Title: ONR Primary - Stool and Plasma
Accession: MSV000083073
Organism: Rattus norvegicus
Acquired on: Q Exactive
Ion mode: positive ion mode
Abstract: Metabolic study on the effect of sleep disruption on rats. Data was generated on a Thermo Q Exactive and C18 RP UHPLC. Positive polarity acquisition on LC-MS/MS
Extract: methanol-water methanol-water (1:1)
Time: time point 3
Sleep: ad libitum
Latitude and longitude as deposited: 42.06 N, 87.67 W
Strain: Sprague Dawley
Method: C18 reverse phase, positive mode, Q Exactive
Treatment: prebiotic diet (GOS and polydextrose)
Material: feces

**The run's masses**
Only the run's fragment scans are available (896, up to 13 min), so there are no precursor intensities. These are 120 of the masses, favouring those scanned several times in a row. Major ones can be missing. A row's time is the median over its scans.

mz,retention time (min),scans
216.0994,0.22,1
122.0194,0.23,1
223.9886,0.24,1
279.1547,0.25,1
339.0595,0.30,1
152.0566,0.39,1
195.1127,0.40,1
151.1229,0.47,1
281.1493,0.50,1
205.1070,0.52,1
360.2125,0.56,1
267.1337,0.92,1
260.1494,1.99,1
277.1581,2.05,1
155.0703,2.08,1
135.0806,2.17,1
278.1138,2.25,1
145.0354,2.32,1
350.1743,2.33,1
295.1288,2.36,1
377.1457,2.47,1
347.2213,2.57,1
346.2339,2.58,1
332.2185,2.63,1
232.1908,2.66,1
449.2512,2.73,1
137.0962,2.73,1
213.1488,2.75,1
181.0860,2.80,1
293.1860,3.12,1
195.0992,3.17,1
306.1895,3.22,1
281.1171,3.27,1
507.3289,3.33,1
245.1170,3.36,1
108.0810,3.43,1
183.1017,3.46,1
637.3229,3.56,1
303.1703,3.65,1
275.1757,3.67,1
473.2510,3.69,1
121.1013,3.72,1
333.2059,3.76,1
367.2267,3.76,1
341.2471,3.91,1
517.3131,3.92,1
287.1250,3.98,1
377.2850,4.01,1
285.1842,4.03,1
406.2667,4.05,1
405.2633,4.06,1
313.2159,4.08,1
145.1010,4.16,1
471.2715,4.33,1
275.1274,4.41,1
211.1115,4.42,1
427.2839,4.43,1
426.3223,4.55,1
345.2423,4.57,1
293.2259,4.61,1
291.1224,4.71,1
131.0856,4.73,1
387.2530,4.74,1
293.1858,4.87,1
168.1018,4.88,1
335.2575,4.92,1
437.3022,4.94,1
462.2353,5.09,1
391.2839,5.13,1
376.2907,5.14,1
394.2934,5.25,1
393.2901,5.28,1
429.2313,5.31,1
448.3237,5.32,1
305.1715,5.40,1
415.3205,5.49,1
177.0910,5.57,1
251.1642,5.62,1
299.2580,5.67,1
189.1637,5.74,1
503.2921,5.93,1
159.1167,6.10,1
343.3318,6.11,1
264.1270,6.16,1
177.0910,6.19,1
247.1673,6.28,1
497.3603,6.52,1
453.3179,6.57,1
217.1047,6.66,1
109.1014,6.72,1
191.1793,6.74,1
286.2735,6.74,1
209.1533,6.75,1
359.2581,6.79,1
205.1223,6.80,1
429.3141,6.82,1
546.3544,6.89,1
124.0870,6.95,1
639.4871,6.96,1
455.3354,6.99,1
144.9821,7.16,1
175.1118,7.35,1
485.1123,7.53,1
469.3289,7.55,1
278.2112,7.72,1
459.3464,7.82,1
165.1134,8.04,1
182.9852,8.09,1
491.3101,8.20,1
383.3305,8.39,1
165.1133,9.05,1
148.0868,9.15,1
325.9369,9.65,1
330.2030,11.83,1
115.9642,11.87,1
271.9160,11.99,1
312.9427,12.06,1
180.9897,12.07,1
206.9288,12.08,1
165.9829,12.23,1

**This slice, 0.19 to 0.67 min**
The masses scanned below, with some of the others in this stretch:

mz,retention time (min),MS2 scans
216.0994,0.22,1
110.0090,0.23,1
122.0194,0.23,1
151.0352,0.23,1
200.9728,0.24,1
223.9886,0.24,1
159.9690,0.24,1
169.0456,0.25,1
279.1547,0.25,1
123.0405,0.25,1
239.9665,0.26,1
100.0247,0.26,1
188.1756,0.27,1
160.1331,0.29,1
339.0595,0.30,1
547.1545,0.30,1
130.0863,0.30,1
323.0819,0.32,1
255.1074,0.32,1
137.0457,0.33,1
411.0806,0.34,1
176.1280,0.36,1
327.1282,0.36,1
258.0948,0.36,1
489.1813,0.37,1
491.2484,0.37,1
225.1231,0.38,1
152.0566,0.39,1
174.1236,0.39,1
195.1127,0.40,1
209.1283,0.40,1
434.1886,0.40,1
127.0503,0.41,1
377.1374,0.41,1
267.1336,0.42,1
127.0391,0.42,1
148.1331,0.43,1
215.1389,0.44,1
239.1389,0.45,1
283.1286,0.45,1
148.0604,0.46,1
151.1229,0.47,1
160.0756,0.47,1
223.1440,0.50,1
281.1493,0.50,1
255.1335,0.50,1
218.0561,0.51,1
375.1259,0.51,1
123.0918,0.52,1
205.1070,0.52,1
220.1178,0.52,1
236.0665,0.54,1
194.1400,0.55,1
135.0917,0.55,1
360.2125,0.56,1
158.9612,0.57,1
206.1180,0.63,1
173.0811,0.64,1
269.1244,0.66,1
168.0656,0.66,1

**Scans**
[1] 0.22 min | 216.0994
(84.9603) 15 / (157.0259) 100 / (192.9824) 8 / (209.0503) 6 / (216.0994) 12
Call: Best ion formula, uncertain: C11H15NNaO2+.
Annotated peaks: m/z 157.0259 C8H6NaO2+; m/z 216.0994 C11H15NNaO2+ precursor

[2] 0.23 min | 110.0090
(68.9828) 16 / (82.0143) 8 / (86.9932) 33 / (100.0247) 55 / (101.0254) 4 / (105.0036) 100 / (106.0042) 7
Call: Probably not a sample metabolite as such: magnesium adduct ion, MgC3H4NO2+.

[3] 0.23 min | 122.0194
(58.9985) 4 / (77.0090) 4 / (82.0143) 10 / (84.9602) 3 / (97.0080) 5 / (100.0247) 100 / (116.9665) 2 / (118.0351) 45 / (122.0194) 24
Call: Probably not a sample metabolite as such: magnesium adduct ion, MgC3H7O2Na+.

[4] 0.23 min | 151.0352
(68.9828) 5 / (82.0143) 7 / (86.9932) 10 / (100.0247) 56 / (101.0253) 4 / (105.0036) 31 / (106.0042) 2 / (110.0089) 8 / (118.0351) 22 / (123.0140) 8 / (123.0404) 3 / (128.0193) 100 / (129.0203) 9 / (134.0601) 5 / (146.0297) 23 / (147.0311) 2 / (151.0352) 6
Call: Probably not a sample metabolite as such: magnesium adduct ion, MgC5H7N2O2+.

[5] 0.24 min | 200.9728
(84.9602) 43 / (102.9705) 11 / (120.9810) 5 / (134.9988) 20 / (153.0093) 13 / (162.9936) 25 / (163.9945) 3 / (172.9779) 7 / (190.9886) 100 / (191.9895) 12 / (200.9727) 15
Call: Probably not a sample metabolite as such: calcium adduct ion, CaC8H3NO3+.

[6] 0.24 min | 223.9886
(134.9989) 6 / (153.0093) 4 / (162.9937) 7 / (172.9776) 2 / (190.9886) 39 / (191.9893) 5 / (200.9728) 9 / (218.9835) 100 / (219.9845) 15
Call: Likely metal adduct ion.

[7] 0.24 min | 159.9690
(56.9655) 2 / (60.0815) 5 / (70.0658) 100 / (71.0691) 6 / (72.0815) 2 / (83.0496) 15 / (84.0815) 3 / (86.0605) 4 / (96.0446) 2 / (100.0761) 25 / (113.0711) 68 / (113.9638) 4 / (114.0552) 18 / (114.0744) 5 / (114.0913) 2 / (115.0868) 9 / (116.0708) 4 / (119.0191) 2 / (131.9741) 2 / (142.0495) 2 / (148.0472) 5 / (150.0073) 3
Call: Probably not a sample metabolite as such: iron adduct ion, FeC3H6NO3+. A better scan would help confirm this.

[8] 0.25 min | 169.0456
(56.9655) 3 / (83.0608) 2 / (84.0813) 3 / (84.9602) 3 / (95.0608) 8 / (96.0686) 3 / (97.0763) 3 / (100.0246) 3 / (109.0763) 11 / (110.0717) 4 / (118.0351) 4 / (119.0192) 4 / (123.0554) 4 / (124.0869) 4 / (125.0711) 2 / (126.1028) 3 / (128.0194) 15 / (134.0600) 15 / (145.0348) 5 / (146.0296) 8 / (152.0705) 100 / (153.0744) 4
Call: Probably not a sample metabolite as such: magnesium adduct ion, MgC5H9N2O3+. A better scan would help confirm this.

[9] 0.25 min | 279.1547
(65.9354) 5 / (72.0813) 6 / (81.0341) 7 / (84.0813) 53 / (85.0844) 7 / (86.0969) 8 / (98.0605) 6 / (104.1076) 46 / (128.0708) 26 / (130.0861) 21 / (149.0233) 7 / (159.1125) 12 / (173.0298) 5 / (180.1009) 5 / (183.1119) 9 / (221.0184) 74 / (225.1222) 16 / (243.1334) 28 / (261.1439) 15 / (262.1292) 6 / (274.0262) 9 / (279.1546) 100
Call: Likely formula C11H22N2O6 ([M+H]+, ion C11H23N2O6+). A better scan would help confirm this.
Chance of each structure for C11H22N2O6 [M+H]+: 0.36 NC(CCCCNCC(=O)C(O)C(O)CO)C(=O)O; 0.21 NC(CCCCNCC1(O)OCC(O)C1O)C(=O)O; 0.43 not listed
Annotated peaks: m/z 72.0813 C4H10N+; m/z 81.0341 C5H5O+; m/z 84.0813 C5H10N+; m/z 86.0969 C5H12N+; m/z 98.0605 C5H8NO+; m/z 104.1076 C5H14NO+; m/z 128.0708 C6H10NO2+; m/z 130.0861 C6H12NO2+; m/z 149.0233 C8H5O3+; m/z 159.1125 C7H15N2O2+; m/z 243.1334 C11H19N2O4+; m/z 261.1439 C11H21N2O5+; m/z 262.1292 C11H20NO6+; m/z 279.1546 C11H23N2O6+ precursor

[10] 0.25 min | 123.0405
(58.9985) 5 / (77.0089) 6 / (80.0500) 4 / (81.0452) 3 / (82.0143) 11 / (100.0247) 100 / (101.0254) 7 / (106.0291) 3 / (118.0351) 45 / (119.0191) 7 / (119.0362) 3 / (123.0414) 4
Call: Probably not a sample metabolite as such: magnesium adduct ion, MgC4H7N2O+.

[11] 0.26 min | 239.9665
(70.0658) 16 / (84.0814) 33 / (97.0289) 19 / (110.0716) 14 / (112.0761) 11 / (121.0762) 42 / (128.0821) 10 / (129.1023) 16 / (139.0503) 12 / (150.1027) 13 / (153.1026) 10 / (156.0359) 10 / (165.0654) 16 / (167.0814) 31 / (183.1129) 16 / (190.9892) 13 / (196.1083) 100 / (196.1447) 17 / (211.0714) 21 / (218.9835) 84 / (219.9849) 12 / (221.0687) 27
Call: Likely inorganic or metal-containing ion. A better scan would help confirm this.

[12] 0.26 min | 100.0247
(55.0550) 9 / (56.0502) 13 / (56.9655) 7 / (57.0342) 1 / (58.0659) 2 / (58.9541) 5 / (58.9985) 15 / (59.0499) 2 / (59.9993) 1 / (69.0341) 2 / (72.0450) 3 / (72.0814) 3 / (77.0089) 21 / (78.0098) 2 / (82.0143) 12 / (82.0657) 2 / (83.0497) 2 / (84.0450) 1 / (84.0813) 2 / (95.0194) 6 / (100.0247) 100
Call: Probably not a sample metabolite as such: magnesium adduct ion, MgC2H6NO2+.

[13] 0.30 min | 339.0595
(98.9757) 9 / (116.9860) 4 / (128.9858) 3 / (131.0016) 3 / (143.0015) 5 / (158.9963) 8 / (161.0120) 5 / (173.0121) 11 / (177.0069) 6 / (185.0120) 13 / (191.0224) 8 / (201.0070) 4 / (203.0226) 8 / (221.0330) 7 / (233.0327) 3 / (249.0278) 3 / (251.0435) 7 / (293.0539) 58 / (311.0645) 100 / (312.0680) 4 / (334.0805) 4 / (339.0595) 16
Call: Likely metal adduct ion.

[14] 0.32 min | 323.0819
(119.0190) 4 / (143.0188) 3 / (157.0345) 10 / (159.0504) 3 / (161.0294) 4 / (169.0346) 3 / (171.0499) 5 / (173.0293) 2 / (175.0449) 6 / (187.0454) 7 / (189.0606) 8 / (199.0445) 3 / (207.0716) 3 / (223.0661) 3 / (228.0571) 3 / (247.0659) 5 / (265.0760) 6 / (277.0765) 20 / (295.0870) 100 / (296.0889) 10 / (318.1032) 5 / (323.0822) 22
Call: Precursor loses CO to 295.0870, CH2O2 to 277.0765. Formula: undetermined. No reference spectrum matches.

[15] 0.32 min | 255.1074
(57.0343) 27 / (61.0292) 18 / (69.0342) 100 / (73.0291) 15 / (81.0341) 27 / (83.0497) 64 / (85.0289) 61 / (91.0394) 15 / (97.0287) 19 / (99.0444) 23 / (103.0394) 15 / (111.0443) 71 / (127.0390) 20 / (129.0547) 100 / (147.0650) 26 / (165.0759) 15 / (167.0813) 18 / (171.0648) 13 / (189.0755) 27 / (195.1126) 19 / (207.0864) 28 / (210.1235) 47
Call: Fragments with one fitting formula: 167.0813 C8H11N2O2+, 165.0759 C6H13O5+, 147.0650 C6H11O4+, 103.0394 C4H7O3+, 91.0394 C3H7O3+, 85.0289 C4H5O2+, 83.0497 C5H7O+. Formula: undetermined. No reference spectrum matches.

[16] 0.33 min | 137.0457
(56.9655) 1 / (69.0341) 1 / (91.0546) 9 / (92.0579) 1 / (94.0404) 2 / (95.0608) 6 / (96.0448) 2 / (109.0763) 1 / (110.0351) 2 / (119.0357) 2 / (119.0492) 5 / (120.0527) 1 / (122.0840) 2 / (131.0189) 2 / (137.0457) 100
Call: Composition C5H5N4O+; not identified further.

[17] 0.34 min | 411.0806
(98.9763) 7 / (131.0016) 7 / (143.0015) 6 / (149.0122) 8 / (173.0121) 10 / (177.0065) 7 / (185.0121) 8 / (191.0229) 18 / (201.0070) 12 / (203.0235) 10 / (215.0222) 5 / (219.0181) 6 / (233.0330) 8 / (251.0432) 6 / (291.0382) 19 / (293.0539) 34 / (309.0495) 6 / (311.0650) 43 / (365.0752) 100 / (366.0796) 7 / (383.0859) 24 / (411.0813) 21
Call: Precursor loses CO to 383.0859, CH2O2 to 365.0752. Formula: undetermined. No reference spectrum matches.

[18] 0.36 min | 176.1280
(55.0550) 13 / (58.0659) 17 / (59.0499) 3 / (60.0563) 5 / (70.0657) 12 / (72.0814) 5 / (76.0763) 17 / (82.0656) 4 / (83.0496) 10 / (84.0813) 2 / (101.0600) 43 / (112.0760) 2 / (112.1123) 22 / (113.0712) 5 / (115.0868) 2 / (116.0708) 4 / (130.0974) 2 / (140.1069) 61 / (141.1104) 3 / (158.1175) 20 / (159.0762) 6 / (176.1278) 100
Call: [M+H]+ of C8H17NO3; best candidate, uncertain: 5-(2-hydroxypropylamino)pentanoic acid, CC(O)CNCCCCC(=O)O.
Chance of each structure for C8H17NO3 [M+H]+: 0.65 5-(2-hydroxypropylamino)pentanoic acid, CC(O)CNCCCCC(=O)O; 0.35 not listed
Annotated peaks: m/z 55.0550 C4H7+; m/z 58.0659 C3H8N+; m/z 59.0499 C3H7O+; m/z 70.0657 C4H8N+; m/z 72.0814 C4H10N+; m/z 76.0763 C3H10NO+; m/z 82.0656 C5H8N+; m/z 83.0496 C5H7O+; m/z 101.0600 C5H9O2+; m/z 112.1123 C7H14N+; m/z 116.0708 C5H10NO2+; m/z 140.1069 C8H14NO+; m/z 158.1175 C8H16NO2+; m/z 176.1278 C8H18NO3+ precursor

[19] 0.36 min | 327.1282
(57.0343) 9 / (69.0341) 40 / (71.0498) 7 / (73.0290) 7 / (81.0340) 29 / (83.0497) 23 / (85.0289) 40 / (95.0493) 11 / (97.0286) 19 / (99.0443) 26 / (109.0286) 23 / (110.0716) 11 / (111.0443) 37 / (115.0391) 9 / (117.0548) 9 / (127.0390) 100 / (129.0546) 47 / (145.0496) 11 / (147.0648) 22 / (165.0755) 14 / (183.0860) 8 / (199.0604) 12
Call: Composition C12H23O10+; not identified further. Class: Fatty Acyls.
Chance of each structure for C12H24O11 [M+H-H2O]+: 0.28 maltitol, OCC(O)C(O)C(OC1OC(CO)C(O)C(O)C1O)C(O)CO; 0.03 alpha-Galf-(1->2)-Gal-OH, OCC(O)C(O)C(O)C(CO)OC1OC(C(O)CO)C(O)C1O; 0.69 not listed
Annotated peaks: m/z 57.0343 C3H5O+; m/z 69.0341 C4H5O+; m/z 71.0498 C4H7O+; m/z 73.0290 C3H5O2+; m/z 81.0340 C5H5O+; m/z 83.0497 C5H7O+; m/z 85.0289 C4H5O2+; m/z 95.0493 C6H7O+; m/z 97.0286 C5H5O2+; m/z 99.0443 C5H7O2+; m/z 109.0286 C6H5O2+; m/z 111.0443 C6H7O2+; m/z 115.0391 C5H7O3+; m/z 117.0548 C5H9O3+; m/z 127.0390 C6H7O3+; m/z 129.0546 C6H9O3+; m/z 145.0496 C6H9O4+; m/z 147.0648 C6H11O4+; m/z 165.0755 C6H13O5+; m/z 183.0860 C6H15O6+; m/z 199.0604 C9H11O5+

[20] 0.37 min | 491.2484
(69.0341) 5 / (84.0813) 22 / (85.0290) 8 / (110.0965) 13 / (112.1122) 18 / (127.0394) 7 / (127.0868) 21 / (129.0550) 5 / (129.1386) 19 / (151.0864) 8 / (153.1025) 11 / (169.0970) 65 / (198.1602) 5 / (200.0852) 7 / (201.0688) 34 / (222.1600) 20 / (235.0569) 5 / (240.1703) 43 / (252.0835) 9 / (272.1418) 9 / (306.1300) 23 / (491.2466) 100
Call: Fragments with one fitting formula: 169.0970 C8H13N2O2+, 153.1025 C8H13N2O+, 151.0864 C8H11N2O+, 129.1386 C7H17N2+, 129.0550 C6H9O3+, 127.0868 C6H11N2O+, 127.0394 C6H7O3+, 112.1122 C7H14N+, 110.0965 C7H12N+, 85.0290 C4H5O2+, 84.0813 C5H10N+. Possible markers: 84.0813 (lysine or pipecolate immonium). Formula: undetermined. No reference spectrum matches.

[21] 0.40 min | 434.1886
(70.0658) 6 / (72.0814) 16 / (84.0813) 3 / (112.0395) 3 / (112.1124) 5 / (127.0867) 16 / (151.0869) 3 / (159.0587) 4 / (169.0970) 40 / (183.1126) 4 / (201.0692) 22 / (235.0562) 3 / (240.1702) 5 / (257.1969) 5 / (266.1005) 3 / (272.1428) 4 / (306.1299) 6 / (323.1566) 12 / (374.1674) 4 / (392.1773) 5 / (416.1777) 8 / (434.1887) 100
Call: Likely formula C17H31N5O4S2 ([M+H]+, ion C17H32N5O4S2+).
Annotated peaks: m/z 70.0658 C4H8N+; m/z 72.0814 C4H10N+; m/z 84.0813 C5H10N+; m/z 112.0395 C5H6NO2+; m/z 112.1124 C7H14N+; m/z 127.0867 C6H11N2O+; m/z 151.0869 C8H11N2O+; m/z 159.0587 C6H11N2OS+; m/z 169.0970 C8H13N2O2+; m/z 183.1126 C9H15N2O2+; m/z 240.1702 C12H22N3O2+; m/z 257.1969 C12H25N4O2+; m/z 272.1428 C12H22N3O2S+; m/z 306.1299 C12H24N3O2S2+; m/z 323.1566 C12H27N4O2S2+; m/z 374.1674 C15H28N5O2S2+; m/z 416.1777 C17H30N5O3S2+; m/z 434.1887 C17H32N5O4S2+ precursor

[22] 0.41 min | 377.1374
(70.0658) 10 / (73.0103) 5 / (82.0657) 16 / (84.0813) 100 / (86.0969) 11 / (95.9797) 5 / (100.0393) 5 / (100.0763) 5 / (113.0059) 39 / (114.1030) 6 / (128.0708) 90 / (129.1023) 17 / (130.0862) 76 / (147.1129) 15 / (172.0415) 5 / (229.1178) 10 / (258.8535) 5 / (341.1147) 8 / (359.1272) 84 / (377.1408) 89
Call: Precursor loses H2O to 359.1272. Formula candidates: C15H25N2O7S+, score 0.78. Top candidate: [M+H]+ of C15H24N2O7S. If C15H25N2O7S+: fragments: 359.1272 C15H23N2O6S+, 229.1178 C10H17N2O4+, 147.1129 C6H15N2O2+, 130.0862 C6H12NO2+, 129.1023 C6H13N2O+, 128.0708 C6H10NO2+, 113.0059 C5H5OS+, 100.0763 C5H10NO+, 100.0393 C4H6NO2+, 86.0969 C5H12N+, 84.0813 C5H10N+, 82.0657 C5H8N+, 73.0103 C3H5S+, 70.0658 C4H8N+. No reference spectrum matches.

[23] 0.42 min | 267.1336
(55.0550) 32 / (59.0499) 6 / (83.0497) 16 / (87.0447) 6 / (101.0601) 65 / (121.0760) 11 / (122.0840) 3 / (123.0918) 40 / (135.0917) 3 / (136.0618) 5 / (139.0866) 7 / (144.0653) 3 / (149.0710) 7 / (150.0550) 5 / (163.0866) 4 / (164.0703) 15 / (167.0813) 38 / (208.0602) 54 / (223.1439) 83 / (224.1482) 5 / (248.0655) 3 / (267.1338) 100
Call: Best ion formula, uncertain: C13H19N2O4+. A better scan would help confirm this.
Annotated peaks: m/z 55.0550 C4H7+; m/z 59.0499 C3H7O+; m/z 83.0497 C5H7O+; m/z 87.0447 C4H7O2+; m/z 101.0601 C5H9O2+; m/z 121.0760 C7H9N2+; m/z 123.0918 C7H11N2+; m/z 135.0917 C8H11N2+; m/z 139.0866 C7H11N2O+; m/z 149.0710 C8H9N2O+; m/z 150.0550 C8H8NO2+; m/z 163.0866 C9H11N2O+; m/z 164.0703 C9H10NO2+; m/z 167.0813 C8H11N2O2+; m/z 208.0602 C10H10NO4+; m/z 223.1439 C12H19N2O2+; m/z 267.1338 C13H19N2O4+ precursor

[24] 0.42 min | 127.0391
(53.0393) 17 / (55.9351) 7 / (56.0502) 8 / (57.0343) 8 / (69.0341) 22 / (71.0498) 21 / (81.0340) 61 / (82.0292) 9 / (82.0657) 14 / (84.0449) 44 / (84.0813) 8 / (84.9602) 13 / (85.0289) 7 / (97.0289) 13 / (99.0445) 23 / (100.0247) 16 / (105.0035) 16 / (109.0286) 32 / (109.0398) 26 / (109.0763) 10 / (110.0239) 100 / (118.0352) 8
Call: Composition C6H7O3+; not identified further.

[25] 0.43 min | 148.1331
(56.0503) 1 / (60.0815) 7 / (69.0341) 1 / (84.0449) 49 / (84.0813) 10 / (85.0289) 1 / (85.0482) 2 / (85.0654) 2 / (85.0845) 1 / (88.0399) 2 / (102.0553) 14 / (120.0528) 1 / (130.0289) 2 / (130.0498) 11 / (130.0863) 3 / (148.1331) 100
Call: Best ion formula, uncertain: C7H18NO2+.

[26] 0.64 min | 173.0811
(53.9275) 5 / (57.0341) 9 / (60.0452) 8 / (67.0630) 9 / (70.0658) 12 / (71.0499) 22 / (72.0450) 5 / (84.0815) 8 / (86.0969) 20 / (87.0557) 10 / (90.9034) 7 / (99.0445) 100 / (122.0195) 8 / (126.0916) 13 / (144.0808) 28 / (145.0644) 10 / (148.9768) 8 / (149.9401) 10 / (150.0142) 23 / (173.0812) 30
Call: Fragments with one fitting formula: 99.0445 C5H7O2+. Formula: undetermined. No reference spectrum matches.

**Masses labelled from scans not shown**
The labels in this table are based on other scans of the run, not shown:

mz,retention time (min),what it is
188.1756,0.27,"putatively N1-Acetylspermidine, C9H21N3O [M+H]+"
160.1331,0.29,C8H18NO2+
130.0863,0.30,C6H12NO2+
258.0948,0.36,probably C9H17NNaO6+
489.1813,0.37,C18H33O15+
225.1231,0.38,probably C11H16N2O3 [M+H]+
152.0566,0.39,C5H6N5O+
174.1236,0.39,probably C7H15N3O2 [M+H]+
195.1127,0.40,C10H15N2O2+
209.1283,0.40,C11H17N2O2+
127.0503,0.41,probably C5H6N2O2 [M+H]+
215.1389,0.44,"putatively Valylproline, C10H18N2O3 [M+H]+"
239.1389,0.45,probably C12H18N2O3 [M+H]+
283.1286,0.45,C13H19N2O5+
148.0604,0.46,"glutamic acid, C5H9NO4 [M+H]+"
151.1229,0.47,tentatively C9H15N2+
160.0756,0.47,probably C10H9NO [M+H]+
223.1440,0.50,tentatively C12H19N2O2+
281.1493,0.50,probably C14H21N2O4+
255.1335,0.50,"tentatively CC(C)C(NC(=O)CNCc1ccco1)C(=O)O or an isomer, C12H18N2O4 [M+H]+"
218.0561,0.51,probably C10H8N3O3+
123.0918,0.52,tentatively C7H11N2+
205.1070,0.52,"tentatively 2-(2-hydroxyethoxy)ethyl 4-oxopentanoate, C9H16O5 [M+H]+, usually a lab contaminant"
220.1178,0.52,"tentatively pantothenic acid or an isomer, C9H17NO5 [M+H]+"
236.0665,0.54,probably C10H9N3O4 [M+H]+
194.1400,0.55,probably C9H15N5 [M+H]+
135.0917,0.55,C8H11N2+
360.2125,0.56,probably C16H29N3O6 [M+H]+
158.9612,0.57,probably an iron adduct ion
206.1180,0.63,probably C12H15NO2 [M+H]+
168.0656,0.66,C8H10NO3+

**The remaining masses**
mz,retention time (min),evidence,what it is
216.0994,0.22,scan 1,tentatively C11H15NNaO2+
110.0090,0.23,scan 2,probably a magnesium adduct ion
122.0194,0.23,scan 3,probably a magnesium adduct ion
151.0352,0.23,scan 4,probably a magnesium adduct ion
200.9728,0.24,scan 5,probably a calcium adduct ion
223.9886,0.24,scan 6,probably a metal adduct ion
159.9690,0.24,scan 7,probably an iron adduct ion
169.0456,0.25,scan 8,probably a magnesium adduct ion
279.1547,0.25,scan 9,probably C11H22N2O6 [M+H]+
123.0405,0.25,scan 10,probably a magnesium adduct ion
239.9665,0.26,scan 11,probably an inorganic or metal-containing ion
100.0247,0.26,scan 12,probably a magnesium adduct ion
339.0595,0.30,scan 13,probably a metal adduct ion
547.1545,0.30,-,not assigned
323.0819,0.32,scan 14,not assigned
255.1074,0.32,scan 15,not assigned
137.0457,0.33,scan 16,probably C5H5N4O+
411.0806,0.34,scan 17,not assigned
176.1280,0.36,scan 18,"tentatively 5-(2-hydroxypropylamino)pentanoic acid, C8H17NO3 [M+H]+"
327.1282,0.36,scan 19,C12H23O10+
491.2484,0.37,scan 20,not assigned
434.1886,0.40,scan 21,probably C17H31N5O4S2 [M+H]+
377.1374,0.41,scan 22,not assigned
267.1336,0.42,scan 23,tentatively C13H19N2O4+
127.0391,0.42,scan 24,probably C6H7O3+
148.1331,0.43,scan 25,tentatively C7H18NO2+
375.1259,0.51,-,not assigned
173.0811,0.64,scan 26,not assigned
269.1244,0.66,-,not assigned